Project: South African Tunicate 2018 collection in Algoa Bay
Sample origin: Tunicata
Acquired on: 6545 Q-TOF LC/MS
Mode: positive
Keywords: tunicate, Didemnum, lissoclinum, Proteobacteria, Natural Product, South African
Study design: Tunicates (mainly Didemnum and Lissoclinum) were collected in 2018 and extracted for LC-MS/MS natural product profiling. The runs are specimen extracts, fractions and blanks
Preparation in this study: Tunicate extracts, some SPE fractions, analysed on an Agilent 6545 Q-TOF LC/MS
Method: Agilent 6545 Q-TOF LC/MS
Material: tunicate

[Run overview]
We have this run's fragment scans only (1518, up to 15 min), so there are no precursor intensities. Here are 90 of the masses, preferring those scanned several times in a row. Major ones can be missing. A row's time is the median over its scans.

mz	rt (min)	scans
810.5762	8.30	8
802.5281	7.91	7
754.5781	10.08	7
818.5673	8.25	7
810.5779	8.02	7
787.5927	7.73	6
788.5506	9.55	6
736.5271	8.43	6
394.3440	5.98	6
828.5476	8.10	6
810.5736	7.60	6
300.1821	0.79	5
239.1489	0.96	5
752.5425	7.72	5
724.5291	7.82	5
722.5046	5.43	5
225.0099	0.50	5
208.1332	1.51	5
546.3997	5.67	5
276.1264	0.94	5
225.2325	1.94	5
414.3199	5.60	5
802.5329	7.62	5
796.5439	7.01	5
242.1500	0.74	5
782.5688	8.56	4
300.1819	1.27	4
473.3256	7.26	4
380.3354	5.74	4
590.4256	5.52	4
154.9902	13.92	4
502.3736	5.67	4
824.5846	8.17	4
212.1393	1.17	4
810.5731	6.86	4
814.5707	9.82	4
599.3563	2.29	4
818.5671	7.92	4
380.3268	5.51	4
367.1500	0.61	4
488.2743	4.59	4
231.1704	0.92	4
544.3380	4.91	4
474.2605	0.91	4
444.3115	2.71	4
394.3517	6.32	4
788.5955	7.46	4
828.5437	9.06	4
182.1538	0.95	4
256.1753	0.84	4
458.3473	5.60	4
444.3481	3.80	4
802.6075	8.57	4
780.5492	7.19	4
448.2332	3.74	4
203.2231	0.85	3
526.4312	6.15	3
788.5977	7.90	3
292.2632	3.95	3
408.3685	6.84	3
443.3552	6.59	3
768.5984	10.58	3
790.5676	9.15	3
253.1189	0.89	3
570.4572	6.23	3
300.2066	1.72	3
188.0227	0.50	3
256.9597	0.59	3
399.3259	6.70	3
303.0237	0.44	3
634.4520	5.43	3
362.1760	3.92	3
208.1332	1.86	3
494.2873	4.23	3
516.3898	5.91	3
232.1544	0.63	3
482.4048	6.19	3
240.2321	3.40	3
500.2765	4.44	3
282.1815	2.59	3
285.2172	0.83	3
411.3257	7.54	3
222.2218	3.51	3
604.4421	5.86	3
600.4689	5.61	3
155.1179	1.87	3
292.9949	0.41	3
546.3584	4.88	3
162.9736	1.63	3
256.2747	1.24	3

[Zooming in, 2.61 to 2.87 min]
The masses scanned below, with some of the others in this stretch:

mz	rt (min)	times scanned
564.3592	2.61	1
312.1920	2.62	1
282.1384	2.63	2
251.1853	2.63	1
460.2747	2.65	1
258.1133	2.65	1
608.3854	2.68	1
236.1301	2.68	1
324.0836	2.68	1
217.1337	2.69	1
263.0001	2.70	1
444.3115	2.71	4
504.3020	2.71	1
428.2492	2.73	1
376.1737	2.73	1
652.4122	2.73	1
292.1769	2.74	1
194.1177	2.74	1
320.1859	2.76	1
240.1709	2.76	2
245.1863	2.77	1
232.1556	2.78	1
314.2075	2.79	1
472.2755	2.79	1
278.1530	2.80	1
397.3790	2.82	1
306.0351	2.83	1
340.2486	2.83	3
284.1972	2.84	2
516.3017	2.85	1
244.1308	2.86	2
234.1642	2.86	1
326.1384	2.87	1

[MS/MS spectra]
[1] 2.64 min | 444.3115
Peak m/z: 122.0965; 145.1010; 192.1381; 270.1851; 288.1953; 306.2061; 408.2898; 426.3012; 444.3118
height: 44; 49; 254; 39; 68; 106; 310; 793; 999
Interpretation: Composition C27H42NO4+; not identified further. Estimated probability 0.99.
Fragment ions: m/z 122.0965 C8H12N+ | m/z 145.1010 C11H13+ | m/z 192.1381 C12H18NO+ | m/z 270.1851 C18H24NO+ | m/z 288.1953 C18H26NO2+ | m/z 306.2061 C18H28NO3+ | m/z 408.2898 C27H38NO2+ | m/z 426.3012 C27H40NO3+ | m/z 444.3118 C27H42NO4+ precursor

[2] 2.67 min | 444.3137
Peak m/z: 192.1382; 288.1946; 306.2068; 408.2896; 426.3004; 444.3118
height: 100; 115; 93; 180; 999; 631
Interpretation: Composition C27H42NO4+; not identified further. Estimated probability 0.99.
Fragment ions: m/z 192.1382 C12H18NO+ | m/z 288.1946 C18H26NO2+ | m/z 306.2068 C18H28NO3+ | m/z 408.2896 C27H38NO2+ | m/z 426.3004 C27H40NO3+ | m/z 444.3118 C27H42NO4+ precursor

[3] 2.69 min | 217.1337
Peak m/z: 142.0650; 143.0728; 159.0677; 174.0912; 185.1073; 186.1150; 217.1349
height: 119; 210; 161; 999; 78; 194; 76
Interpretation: Ion C13H17N2O+, likely [M+H]+ of C13H16N2O; structure open. Estimated probability 0.70. Likely class: Indoles and derivatives.
Fragment ions: m/z 142.0650 C10H8N+ | m/z 143.0728 C10H9N+• | m/z 159.0677 C10H9NO+• | m/z 174.0912 C11H12NO+ | m/z 185.1073 C12H13N2+ | m/z 186.1150 C12H14N2+• | m/z 217.1349 C13H17N2O+ precursor

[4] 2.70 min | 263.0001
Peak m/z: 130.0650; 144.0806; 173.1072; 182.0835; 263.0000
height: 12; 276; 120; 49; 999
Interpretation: Unknown.

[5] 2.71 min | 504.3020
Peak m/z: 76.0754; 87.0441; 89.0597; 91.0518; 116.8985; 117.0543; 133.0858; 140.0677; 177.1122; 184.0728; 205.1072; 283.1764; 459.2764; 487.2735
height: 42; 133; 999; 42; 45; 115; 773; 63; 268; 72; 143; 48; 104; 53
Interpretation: Ion C21H46NO12+, likely [M+NH4]+ of C21H42O12; structure open. Estimated probability 0.98. Likely class: Carboxylic acids and derivatives.
Fragment ions: m/z 87.0441 C4H7O2+ | m/z 89.0597 C4H9O2+ | m/z 117.0543 C5H9O3+ | m/z 133.0858 C6H13O3+ | m/z 177.1122 C8H17O4+ | m/z 205.1072 C9H17O5+ | m/z 487.2735 C21H43O12+
Possible structures for C21H42O12 [M+NH4]+ (probability): O=C(O)CCOCCOCCOCCOCCOCCOCCOCCOCCOCCO, p=15% | COC(=O)COCCOCCOCCOCCOCCOCCOCCOCCOCCO, p=7% | other, p=78%

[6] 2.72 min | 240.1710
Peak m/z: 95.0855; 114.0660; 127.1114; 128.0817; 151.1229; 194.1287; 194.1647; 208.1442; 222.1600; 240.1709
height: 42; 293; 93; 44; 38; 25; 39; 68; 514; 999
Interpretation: Ion C12H22N3O2+, likely [M+H]+ of C12H21N3O2; structure open. Estimated probability 0.93.
Fragment ions: m/z 95.0855 C7H11+ | m/z 114.0660 C4H8N3O+ | m/z 127.1114 C8H15O+ | m/z 128.0817 C5H10N3O+ | m/z 151.1229 C9H15N2+ | m/z 194.1287 C10H16N3O+ | m/z 194.1647 C11H20N3+ | m/z 208.1442 C11H18N3O+ | m/z 222.1600 C12H20N3O+ | m/z 240.1709 C12H22N3O2+ precursor

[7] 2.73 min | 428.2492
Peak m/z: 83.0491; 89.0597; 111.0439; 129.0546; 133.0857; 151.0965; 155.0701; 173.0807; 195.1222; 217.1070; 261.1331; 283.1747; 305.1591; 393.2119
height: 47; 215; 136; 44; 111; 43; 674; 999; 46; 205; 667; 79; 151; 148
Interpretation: [M+NH4]+ of C18H34O10; a weak lead is O=C(O)CCCCC(=O)OCCOCCOCCOCCOCCOCCO or something close to it. Estimated probability 0.52.
Fragment ions: m/z 83.0491 C5H7O+ | m/z 89.0597 C4H9O2+ | m/z 111.0439 C6H7O2+ | m/z 129.0546 C6H9O3+ | m/z 133.0857 C6H13O3+ | m/z 151.0965 C6H15O4+ | m/z 155.0701 C8H11O3+ | m/z 173.0807 C8H13O4+ | m/z 195.1222 C8H19O5+ | m/z 217.1070 C10H17O5+ | m/z 283.1747 C12H27O7+ | m/z 393.2119 C18H33O9+
Possible structures for C18H34O10 [M+NH4]+ (probability): O=C(O)CCCCC(=O)OCCOCCOCCOCCOCCOCCO, p=38% | other, p=62%

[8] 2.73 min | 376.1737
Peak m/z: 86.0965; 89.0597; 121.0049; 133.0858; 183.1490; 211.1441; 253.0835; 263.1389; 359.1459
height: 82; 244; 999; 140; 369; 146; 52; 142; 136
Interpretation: Precursor loses NH3 to 359.1459. Small ions: 133.0858 C6H13O3+, 89.0597 C4H9O2+, 86.0965 C5H12N+. Often a marker: 89.0597 (polyethylene glycol unit); isomers are possible.

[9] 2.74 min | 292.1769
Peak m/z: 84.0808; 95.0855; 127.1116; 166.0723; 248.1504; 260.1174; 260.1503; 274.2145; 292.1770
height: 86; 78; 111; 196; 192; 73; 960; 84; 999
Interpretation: Precursor loses CH4O to 260.1503. Ranked ion formulas (unconfirmed): C14H22N5O2+, score 0.76. Top candidate: [M+H]+ of C14H21N5O2. Under C14H22N5O2+: fragment formulas: 260.1503 C13H18N5O+, 248.1504 C12H18N5O+, 166.0723 C6H8N5O+, 127.1116 C8H15O+, 95.0855 C7H11+, 84.0808 C5H10N+.

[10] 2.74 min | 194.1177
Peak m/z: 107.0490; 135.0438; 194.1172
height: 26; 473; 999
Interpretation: Composition C11H16NO2+; not identified further. Estimated probability 1.00.
Fragment ions: m/z 107.0490 C7H7O+ | m/z 135.0438 C8H7O2+ | m/z 194.1172 C11H16NO2+ precursor

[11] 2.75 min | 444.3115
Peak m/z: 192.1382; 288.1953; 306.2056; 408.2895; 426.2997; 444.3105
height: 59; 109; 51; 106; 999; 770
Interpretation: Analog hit: 12-Ketolithocholic acid | CC(CCC(=O)O)C1CCC2C3CCC4CC(O)CCC4(C)C3CC(=O)C12C | [M+H-H2O]+ | delta +71.0371 | +C3H5NO. Ion formula C27H42NO4+. Treat the relationship as a lead only.
Fragment ions: m/z 192.1382 C12H18NO+ | m/z 288.1953 C18H26NO2+ | m/z 408.2895 C27H38NO2+ | m/z 426.2997 C27H40NO3+ | m/z 444.3105 C27H42NO4+ precursor

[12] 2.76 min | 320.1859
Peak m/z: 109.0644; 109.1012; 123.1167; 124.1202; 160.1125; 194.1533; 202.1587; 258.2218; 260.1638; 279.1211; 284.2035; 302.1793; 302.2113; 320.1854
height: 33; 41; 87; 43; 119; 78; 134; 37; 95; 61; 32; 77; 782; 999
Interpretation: Best ion formula, uncertain: C18H26NO4+.

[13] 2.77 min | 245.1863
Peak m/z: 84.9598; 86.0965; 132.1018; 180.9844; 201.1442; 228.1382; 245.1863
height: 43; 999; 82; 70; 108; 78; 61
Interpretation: [M+H]+ of C12H24N2O3; a weak lead is Leucylleucine, CC(C)CC(N)C(=O)NC(CC(C)C)C(=O)O or something close to it. Estimated probability 0.52. Likely class: Carboxylic acids and derivatives.
Fragment ions: m/z 86.0965 C5H12N+ | m/z 132.1018 C6H14NO2+ | m/z 245.1863 C12H25N2O3+ precursor

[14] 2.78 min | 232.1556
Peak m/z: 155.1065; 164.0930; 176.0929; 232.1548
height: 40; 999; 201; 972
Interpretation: Ion C12H18N5+, likely [M+H]+ of C12H17N5; structure open. Estimated probability 0.89.
Fragment ions: m/z 164.0930 C7H10N5+ | m/z 176.0929 C8H10N5+ | m/z 232.1548 C12H18N5+ precursor

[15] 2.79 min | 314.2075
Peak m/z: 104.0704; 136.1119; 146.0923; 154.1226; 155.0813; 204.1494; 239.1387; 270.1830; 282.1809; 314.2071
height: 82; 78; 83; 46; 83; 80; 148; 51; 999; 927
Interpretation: Ion C15H28N3O4+, likely [M+H]+ of C15H27N3O4; structure open. Estimated probability 0.87.
Fragment ions: m/z 104.0704 C4H10NO2+ | m/z 136.1119 C9H14N+ | m/z 146.0923 C5H12N3O2+ | m/z 154.1226 C9H16NO+ | m/z 155.0813 C7H11N2O2+ | m/z 204.1494 C12H18N3+ | m/z 239.1387 C12H19N2O3+ | m/z 282.1809 C14H24N3O3+ | m/z 314.2071 C15H28N3O4+ precursor
Possible structures for C15H27N3O4 [M+H]+ (probability): COCCNC(=O)C1CCCC(NC(C)=O)CN(C)C(=O)C1, p=24% | COC(CN1C(=O)NC2(CCN(CC(C)C)CC2)C1=O)OC, p=4% | other, p=72%

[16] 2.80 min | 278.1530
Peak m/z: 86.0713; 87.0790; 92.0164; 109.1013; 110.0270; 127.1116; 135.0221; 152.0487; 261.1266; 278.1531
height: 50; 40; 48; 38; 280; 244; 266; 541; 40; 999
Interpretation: Ion C11H24N3O3S+, likely [M+H]+ of C11H23N3O3S; structure open. Estimated probability 0.99.
Fragment ions: m/z 86.0713 C3H8N3+ | m/z 92.0164 C2H6NOS+ | m/z 109.1013 C8H13+ | m/z 110.0270 C2H8NO2S+ | m/z 127.1116 C8H15O+ | m/z 261.1266 C11H21N2O3S+ | m/z 278.1531 C11H24N3O3S+ precursor

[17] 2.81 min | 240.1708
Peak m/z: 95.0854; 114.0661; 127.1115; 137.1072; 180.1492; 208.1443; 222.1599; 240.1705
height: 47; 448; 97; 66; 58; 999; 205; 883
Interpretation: Ion C12H22N3O2+, likely [M+H]+ of C12H21N3O2; structure open. Estimated probability 0.93.
Fragment ions: m/z 95.0854 C7H11+ | m/z 114.0661 C4H8N3O+ | m/z 127.1115 C8H15O+ | m/z 137.1072 C8H13N2+ | m/z 180.1492 C10H18N3+ | m/z 208.1443 C11H18N3O+ | m/z 222.1599 C12H20N3O+ | m/z 240.1705 C12H22N3O2+ precursor

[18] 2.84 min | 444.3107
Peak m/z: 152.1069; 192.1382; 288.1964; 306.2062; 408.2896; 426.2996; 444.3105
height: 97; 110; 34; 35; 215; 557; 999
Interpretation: Composition C27H42NO4+; not identified further. Estimated probability 0.99.
Fragment ions: m/z 152.1069 C9H14NO+ | m/z 192.1382 C12H18NO+ | m/z 288.1964 C18H26NO2+ | m/z 306.2062 C18H28NO3+ | m/z 408.2896 C27H38NO2+ | m/z 426.2996 C27H40NO3+ | m/z 444.3105 C27H42NO4+ precursor

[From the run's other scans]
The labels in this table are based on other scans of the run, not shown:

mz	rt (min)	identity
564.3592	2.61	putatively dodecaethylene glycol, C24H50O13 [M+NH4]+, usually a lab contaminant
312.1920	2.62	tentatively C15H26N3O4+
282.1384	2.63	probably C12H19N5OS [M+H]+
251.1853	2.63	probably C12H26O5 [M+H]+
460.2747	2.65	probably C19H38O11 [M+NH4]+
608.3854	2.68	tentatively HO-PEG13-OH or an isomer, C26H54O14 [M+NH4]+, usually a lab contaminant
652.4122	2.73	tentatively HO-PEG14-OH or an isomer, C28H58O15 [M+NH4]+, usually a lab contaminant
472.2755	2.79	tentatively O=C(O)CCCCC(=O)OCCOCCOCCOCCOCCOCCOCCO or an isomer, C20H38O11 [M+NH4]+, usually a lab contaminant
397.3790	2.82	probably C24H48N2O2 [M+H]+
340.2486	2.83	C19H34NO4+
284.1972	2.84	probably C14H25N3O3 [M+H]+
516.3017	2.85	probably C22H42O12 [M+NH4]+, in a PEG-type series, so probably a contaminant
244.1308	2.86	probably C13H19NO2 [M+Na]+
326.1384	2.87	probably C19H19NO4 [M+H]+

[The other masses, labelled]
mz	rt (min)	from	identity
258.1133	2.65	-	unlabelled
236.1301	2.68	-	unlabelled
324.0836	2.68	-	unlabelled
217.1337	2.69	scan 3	probably C13H16N2O [M+H]+
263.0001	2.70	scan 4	unlabelled
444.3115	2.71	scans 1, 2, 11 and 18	C27H42NO4+
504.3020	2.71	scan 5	probably C21H42O12 [M+NH4]+
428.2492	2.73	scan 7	tentatively O=C(O)CCCCC(=O)OCCOCCOCCOCCOCCOCCO or an isomer, C18H34O10 [M+NH4]+, usually a lab contaminant
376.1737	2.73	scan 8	unlabelled
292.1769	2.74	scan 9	unlabelled
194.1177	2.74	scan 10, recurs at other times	C11H16NO2+ (perhaps background, or a peak's tail)
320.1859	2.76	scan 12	tentatively C18H26NO4+
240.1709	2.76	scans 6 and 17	probably C12H21N3O2 [M+H]+
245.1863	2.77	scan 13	tentatively Leucylleucine or an isomer, C12H24N2O3 [M+H]+
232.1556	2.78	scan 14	probably C12H17N5 [M+H]+
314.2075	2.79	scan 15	probably C15H27N3O4 [M+H]+
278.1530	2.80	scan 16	probably C11H23N3O3S [M+H]+
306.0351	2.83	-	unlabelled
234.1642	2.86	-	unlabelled